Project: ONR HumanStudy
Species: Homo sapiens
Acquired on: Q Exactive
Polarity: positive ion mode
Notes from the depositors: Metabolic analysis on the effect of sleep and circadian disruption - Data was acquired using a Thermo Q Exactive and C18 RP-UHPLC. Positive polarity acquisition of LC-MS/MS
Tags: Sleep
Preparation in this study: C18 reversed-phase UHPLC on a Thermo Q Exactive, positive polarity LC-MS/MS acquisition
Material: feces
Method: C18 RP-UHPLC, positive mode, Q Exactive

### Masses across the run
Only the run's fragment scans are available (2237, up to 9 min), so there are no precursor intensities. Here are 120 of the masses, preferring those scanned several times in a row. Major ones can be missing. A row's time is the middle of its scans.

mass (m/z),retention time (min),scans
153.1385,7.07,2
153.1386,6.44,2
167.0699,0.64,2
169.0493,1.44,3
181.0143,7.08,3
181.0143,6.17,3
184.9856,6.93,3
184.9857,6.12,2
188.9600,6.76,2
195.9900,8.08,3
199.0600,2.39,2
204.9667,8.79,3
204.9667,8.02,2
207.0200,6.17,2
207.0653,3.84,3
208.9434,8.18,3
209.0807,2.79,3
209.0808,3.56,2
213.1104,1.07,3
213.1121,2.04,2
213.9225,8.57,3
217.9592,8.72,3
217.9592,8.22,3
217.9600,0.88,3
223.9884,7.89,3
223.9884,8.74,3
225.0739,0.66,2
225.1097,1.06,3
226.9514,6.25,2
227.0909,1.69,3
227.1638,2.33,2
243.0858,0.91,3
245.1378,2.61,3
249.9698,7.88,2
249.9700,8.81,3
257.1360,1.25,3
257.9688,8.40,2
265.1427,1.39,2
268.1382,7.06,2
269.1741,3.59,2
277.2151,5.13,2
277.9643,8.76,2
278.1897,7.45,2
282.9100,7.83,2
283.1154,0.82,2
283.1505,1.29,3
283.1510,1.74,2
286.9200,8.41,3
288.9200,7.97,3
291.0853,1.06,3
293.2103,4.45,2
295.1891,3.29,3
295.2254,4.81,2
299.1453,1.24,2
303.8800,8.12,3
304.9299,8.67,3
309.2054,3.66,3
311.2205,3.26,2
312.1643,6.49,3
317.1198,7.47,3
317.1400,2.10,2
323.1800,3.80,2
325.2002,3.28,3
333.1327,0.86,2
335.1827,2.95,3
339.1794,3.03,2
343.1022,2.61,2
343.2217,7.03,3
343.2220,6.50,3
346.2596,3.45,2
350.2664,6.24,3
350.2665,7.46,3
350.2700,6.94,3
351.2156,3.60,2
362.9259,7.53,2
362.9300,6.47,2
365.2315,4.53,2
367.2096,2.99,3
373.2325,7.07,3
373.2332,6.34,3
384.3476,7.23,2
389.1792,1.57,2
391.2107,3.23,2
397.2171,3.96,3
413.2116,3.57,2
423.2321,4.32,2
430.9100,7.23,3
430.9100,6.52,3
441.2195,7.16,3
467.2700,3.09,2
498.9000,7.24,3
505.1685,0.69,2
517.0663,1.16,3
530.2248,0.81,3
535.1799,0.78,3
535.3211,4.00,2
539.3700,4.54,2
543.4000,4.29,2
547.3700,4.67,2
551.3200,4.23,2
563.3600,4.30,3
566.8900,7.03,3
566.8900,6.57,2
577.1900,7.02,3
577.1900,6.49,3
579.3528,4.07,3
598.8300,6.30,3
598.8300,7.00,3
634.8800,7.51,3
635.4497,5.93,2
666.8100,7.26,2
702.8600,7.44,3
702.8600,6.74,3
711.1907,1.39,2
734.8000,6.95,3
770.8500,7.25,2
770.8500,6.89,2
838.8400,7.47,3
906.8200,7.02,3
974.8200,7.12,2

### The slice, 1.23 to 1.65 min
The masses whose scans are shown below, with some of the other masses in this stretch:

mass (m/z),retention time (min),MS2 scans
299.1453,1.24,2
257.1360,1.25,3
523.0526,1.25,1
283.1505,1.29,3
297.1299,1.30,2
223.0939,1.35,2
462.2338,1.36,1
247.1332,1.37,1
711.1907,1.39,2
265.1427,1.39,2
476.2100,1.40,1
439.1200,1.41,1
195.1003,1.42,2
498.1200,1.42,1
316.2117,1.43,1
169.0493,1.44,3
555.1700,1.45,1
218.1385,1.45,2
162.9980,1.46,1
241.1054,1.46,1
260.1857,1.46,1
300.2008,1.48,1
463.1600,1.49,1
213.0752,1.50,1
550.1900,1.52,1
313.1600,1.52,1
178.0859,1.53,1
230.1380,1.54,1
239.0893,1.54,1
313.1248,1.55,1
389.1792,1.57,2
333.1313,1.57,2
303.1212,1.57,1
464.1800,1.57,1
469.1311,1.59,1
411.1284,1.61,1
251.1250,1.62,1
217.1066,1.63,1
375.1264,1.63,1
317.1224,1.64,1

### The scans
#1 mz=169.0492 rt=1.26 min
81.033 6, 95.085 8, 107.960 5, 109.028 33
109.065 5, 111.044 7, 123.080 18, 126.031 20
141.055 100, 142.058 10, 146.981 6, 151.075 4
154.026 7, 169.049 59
Likely formula C8H8O4 ([M+H]+, ion C8H9O4+).
Peaks:
- 81.033: C5H5O+ loss of C3H4O3
- 109.028: C6H5O2+ loss of C2H4O2
- 111.044: C6H7O2+ loss of C2H2O2
- 141.055: C7H9O3+ loss of CO
- 169.049: C8H9O4+ precursor

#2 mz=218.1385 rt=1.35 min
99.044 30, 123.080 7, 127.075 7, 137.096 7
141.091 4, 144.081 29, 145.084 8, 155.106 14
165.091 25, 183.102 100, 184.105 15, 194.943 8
Likely formula C10H16O4 ([M+NH4]+, ion C10H20NO4+).
Peaks:
- 99.044: C5H7O2+ loss of C5H13NO2
- 127.075: C7H11O2+ loss of C3H9NO2
- 137.096: C9H13O+
- 141.091: C8H13O2+ loss of C2H7NO2
- 155.106: C9H15O2+ loss of CH5NO2
- 165.091: C10H13O2+ loss of 2 H2O + NH3
- 183.102: C10H15O3+ loss of H2O + NH3
Possible structures for C10H16O4 [M+NH4]+ (probability):
- 44% 6,9-dioxo-decanoic acid, CC(=O)CCC(=O)CCCCC(=O)O
- 56% other

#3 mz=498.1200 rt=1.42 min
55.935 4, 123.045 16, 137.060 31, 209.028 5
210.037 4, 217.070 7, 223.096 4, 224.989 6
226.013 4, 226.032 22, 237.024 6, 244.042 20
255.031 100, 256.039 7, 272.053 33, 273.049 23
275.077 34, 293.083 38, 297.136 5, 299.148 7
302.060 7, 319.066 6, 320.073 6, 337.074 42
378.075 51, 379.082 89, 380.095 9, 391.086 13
Ranked ion formulas (unconfirmed): C25H24NO8S+ 0.18.

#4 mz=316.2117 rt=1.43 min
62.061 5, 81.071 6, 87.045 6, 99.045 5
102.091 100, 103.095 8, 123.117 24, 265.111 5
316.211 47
Likely formula C16H29NO5 ([M+H]+, ion C16H30NO5+).
Peaks:
- 62.061: C2H8NO+
- 81.071: C6H9+
- 87.045: C4H7O2+
- 99.045: C5H7O2+
- 102.091: C5H12NO+
- 123.117: C9H15+ loss of C7H15NO5
- 316.211: C16H30NO5+ precursor
Possible structures for C16H29NO5 [M+H]+ (probability):
- 11% COC(=O)CCC(=O)OCCN1C(C)(C)CC(O)CC1(C)C
- 3% CC1(C)CC(OC(=O)CCCC(=O)O)CC(C)(C)N1CCO (in silico)
- 3% COC(=O)CCC(=O)OC1CC(C)(C)N(CCO)C(C)(C)C1 (in silico)
- 83% other

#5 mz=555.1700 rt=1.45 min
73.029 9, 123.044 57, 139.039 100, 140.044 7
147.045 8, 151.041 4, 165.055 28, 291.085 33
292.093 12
Ion formula C25H31O14+; adduct and structure open. Class: Flavonoids.
Peaks:
- 73.029: C3H5O2+
- 123.044: C7H7O2+
- 139.039: C7H7O3+
- 147.045: C9H7O2+
- 165.055: C9H9O3+
- 291.085: C15H15O6+

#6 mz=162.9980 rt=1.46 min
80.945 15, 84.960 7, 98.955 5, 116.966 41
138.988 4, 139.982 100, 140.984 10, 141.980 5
Likely inorganic or metal-containing ion.

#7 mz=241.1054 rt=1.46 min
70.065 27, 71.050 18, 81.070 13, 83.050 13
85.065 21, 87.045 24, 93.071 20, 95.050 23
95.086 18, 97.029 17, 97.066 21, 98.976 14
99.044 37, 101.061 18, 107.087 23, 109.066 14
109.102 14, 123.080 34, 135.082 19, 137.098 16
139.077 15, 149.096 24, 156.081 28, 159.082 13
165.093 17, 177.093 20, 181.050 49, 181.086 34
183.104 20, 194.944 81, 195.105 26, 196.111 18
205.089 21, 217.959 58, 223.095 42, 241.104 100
Losses from the precursor: H2O to 223.095, C2H4O2 to 181.086. Fragments with one fitting formula: 109.102 C8H13+, 95.086 C7H11+, 87.045 C4H7O2+, 81.070 C6H9+, 70.065 C4H8N+. Often a marker: 70.065 (proline immonium); isomers are possible.

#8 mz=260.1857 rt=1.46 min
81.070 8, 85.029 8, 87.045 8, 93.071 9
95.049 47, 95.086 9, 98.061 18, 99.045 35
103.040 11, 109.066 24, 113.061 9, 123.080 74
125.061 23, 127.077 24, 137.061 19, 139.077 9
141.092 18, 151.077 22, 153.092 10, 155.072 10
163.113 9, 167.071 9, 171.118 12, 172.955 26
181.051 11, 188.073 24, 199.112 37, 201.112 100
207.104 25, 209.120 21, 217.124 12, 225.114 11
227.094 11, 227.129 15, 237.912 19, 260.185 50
Best ion formula, uncertain: C13H26NO4+.
Peaks:
- 81.070: C6H9+ loss of C7H17NO4
- 85.029: C4H5O2+ loss of C9H21NO2
- 87.045: C4H7O2+ loss of C9H19NO2
- 93.071: C7H9+
- 95.049: C6H7O+
- 95.086: C7H11+ loss of C6H15NO4
- 98.061: C5H8NO+ loss of C8H18O3
- 99.045: C5H7O2+ loss of C8H19NO2
- 103.040: C4H7O3+ loss of C9H19NO
- 109.066: C7H9O+
- 113.061: C6H9O2+ loss of C7H17NO2
- 125.061: C7H9O2+
- 137.061: C8H9O2+
- 141.092: C8H13O2+ loss of C5H13NO2
- 163.113: C11H15O+
- 171.118: C13H15+
- 201.112: C10H17O4+ loss of C3H9N
- 260.185: C13H26NO4+ precursor

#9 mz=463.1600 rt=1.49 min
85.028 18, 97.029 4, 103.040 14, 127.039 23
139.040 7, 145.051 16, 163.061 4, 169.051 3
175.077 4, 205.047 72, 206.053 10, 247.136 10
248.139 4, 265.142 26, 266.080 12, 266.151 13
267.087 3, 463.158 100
Likely formula C21H28O10 ([M+Na]+, ion C21H28NaO10+). This scan alone may not settle the call.
Peaks:
- 85.028: C4H5O2+
- 97.029: C5H5O2+
- 103.040: C4H7O3+
- 127.039: C6H7O3+
- 139.040: C7H7O3+
- 163.061: C6H11O5+
- 169.051: C8H9O4+
- 175.077: C11H11O2+
- 205.047: C9H10NaO4+
- 463.158: C21H28NaO10+ precursor
Possible structures for C21H28O10 [M+Na]+ (probability):
- 15% COc1cc(C(O)C(CO)Oc2c(OC)cc(C(O)C(O)CO)cc2OC)ccc1O
- 85% other

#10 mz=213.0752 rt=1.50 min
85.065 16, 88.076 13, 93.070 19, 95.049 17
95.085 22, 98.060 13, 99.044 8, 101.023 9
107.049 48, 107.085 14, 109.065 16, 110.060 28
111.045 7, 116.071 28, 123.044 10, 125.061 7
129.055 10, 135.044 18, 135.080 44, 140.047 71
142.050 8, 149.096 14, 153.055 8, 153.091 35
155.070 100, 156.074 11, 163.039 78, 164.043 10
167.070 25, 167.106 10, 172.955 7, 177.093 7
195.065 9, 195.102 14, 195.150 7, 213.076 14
Tentatively Danielone, COc1cc(C(=O)CO)cc(OC)c1O (C10H12O5, [M+H]+).
Peaks:
- 85.065: C5H9O+ loss of C5H4O4
- 93.070: C7H9+ loss of C3H4O5
- 95.049: C6H7O+ loss of C4H6O4
- 95.085: C7H11+ loss of C3H2O5
- 99.044: C5H7O2+ loss of C5H6O3
- 101.023: C4H5O3+ loss of C6H8O2
- 107.049: C7H7O+ loss of C3H6O4
- 107.085: C8H11+ loss of C2H2O5
- 109.065: C7H9O+ loss of C3H4O4
- 111.045: C6H7O2+ loss of C4H6O3
- 123.044: C7H7O2+ loss of C3H6O3
- 125.061: C7H9O2+ loss of C3H4O3
- 129.055: C6H9O3+ loss of C4H4O2
- 135.044: C8H7O2+ loss of C2H6O3
- 135.080: C9H11O+ loss of CH2O4
- 153.055: C8H9O3+ loss of C2H4O2
- 155.070: C8H11O3+ loss of C2H2O2
- 163.039: C9H7O3+
- 167.070: C9H11O3+ loss of CH2O2
- 195.065: C10H11O4+ loss of H2O
- 213.076: C10H13O5+ precursor
Possible structures for C10H12O5 [M+H]+ (probability):
- 64% Danielone, COc1cc(C(=O)CO)cc(OC)c1O
- 36% other

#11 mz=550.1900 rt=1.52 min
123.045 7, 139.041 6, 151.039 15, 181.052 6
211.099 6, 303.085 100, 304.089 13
Ranked ion formulas (unconfirmed): C26H32NO12+ 0.32.

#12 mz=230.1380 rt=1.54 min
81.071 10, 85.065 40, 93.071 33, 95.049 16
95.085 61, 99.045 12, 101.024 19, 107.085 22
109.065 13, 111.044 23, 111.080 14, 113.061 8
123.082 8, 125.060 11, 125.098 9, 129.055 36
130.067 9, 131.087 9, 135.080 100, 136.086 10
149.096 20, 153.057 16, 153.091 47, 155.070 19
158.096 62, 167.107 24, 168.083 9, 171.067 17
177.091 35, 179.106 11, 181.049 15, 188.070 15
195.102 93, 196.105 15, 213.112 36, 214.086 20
Ion formula C11H20NO4+; adduct and structure open.
Peaks:
- 81.071: C6H9+ loss of C5H11NO4
- 85.065: C5H9O+ loss of C6H11NO3
- 93.071: C7H9+ loss of C4H11NO4
- 95.049: C6H7O+ loss of C5H13NO3
- 95.085: C7H11+ loss of C4H9NO4
- 99.045: C5H7O2+ loss of C6H13NO2
- 101.024: C4H5O3+ loss of C7H15NO
- 107.085: C8H11+ loss of C3H9NO4
- 109.065: C7H9O+ loss of C4H11NO3
- 111.044: C6H7O2+ loss of C5H13NO2
- 111.080: C7H11O+ loss of C4H9NO3
- 113.061: C6H9O2+ loss of C5H11NO2
- 125.060: C7H9O2+ loss of C4H11NO2
- 129.055: C6H9O3+ loss of C5H11NO
- 135.080: C9H11O+
- 149.096: C10H13O+
- 153.091: C9H13O2+ loss of C2H7NO2
- 155.070: C8H11O3+ loss of C3H9NO
- 158.096: C11H12N+
- 167.107: C10H15O2+ loss of CH5NO2
- 177.091: C11H13O2+ loss of 2 H2O + NH3
- 195.102: C11H15O3+ loss of H2O + NH3
- 213.112: C11H17O4+ loss of NH3

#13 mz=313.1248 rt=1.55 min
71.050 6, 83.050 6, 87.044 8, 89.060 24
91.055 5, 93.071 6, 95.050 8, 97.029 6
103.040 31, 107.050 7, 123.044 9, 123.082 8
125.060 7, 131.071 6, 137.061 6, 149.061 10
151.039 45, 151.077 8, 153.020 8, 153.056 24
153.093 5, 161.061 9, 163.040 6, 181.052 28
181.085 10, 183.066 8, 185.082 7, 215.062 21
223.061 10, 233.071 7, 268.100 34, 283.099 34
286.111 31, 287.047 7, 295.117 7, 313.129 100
Losses from the precursor: C5H8O4 to 181.085. Fragments with one fitting formula: 93.071 C7H9+, 91.055 C7H7+, 89.060 C4H9O2+, 87.044 C4H7O2+. Often a marker: 89.060 (polyethylene glycol unit); isomers are possible.

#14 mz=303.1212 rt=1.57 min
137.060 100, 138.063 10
Likely formula C17H18O5 ([M+H]+, ion C17H19O5+).
Peaks:
- 137.060: C8H9O2+ loss of C9H10O3

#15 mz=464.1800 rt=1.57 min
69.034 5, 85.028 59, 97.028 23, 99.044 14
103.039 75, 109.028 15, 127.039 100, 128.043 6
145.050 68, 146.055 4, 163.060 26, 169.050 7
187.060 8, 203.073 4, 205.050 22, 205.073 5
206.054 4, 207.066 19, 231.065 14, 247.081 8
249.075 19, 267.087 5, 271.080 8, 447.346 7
Tentatively COc1cc(OC2OC(COC(=O)CC(C)(O)CC(=O)O)C(O)C(O)C2O)ccc1O or a related isomer (C19H26O12, [M+NH4]+).
Peaks:
- 69.034: C4H5O+
- 85.028: C4H5O2+
- 97.028: C5H5O2+
- 99.044: C5H7O2+
- 103.039: C4H7O3+
- 109.028: C6H5O2+
- 127.039: C6H7O3+
- 145.050: C6H9O4+
- 163.060: C6H11O5+
- 169.050: C8H9O4+
- 187.060: C8H11O5+
- 205.050: C11H9O4+
- 207.066: C11H11O4+
- 231.065: C13H11O4+
- 247.081: C10H15O7+
- 249.075: C13H13O5+
- 267.087: C13H15O6+ loss of C6H15NO6
- 271.080: C12H15O7+ loss of C7H15NO5
Possible structures for C19H26O12 [M+NH4]+ (probability):
- 28% COc1cc(OC2OC(COC(=O)CC(C)(O)CC(=O)O)C(O)C(O)C2O)ccc1O
- 72% other

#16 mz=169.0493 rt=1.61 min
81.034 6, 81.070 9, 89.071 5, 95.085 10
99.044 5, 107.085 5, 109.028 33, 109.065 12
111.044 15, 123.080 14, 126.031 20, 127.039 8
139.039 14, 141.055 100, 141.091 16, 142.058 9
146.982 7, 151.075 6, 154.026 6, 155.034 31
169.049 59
Likely formula C8H8O4 ([M+H]+, ion C8H9O4+).
Peaks:
- 81.034: C5H5O+ loss of C3H4O3
- 81.070: C6H9+ loss of C2O4
- 99.044: C5H7O2+ loss of C3H2O2
- 109.028: C6H5O2+ loss of C2H4O2
- 111.044: C6H7O2+ loss of C2H2O2
- 127.039: C6H7O3+ loss of C2H2O
- 139.039: C7H7O3+ loss of CH2O
- 141.055: C7H9O3+ loss of CO
- 155.034: C7H7O4+ loss of CH2
- 169.049: C8H9O4+ precursor
Possible structures for C8H8O4 [M+H]+ (probability):
- 5% (2-hydroxy-4-methoxyphenyl) formate, COc1ccc(OC=O)c(O)c1
- 5% (3-hydroxy-4-methoxyphenyl) formate, COc1ccc(OC=O)cc1O
- 4% (4-methoxy-6-oxocyclohexa-1,3-dien-1-yl) formate, COC1=CC=C(OC=O)C(=O)C1
- 86% other

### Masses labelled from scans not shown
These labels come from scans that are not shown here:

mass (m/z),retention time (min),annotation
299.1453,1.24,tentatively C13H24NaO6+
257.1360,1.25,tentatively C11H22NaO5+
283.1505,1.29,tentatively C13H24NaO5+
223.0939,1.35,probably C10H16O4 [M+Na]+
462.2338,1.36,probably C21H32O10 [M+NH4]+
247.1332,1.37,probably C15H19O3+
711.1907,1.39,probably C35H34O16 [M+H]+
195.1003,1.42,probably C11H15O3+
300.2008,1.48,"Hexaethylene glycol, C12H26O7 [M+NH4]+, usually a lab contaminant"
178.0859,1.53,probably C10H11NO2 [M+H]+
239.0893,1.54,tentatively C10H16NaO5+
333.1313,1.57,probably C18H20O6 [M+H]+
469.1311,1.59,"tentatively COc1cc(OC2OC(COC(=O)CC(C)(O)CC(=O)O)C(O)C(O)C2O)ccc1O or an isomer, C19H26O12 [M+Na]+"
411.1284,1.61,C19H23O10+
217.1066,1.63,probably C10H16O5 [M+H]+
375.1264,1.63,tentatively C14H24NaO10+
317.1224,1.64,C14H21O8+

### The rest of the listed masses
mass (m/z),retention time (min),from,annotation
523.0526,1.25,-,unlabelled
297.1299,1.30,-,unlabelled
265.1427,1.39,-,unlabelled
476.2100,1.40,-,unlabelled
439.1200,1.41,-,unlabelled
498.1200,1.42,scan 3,unlabelled
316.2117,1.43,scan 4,probably C16H29NO5 [M+H]+
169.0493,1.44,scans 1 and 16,probably C8H8O4 [M+H]+
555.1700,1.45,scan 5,C25H31O14+
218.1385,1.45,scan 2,probably C10H16O4 [M+NH4]+
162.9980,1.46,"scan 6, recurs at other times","probably an inorganic or metal-containing ion (perhaps background, or a peak's tail)"
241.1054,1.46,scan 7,unlabelled
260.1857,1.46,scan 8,tentatively C13H26NO4+
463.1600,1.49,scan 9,probably C21H28O10 [M+Na]+
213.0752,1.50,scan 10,"tentatively Danielone, C10H12O5 [M+H]+"
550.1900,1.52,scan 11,unlabelled
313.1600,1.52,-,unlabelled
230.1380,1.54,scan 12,C11H20NO4+
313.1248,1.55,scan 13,unlabelled
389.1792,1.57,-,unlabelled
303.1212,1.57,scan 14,probably C17H18O5 [M+H]+
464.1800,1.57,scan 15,"tentatively COc1cc(OC2OC(COC(=O)CC(C)(O)CC(=O)O)C(O)C(O)C2O)ccc1O or an isomer, C19H26O12 [M+NH4]+"
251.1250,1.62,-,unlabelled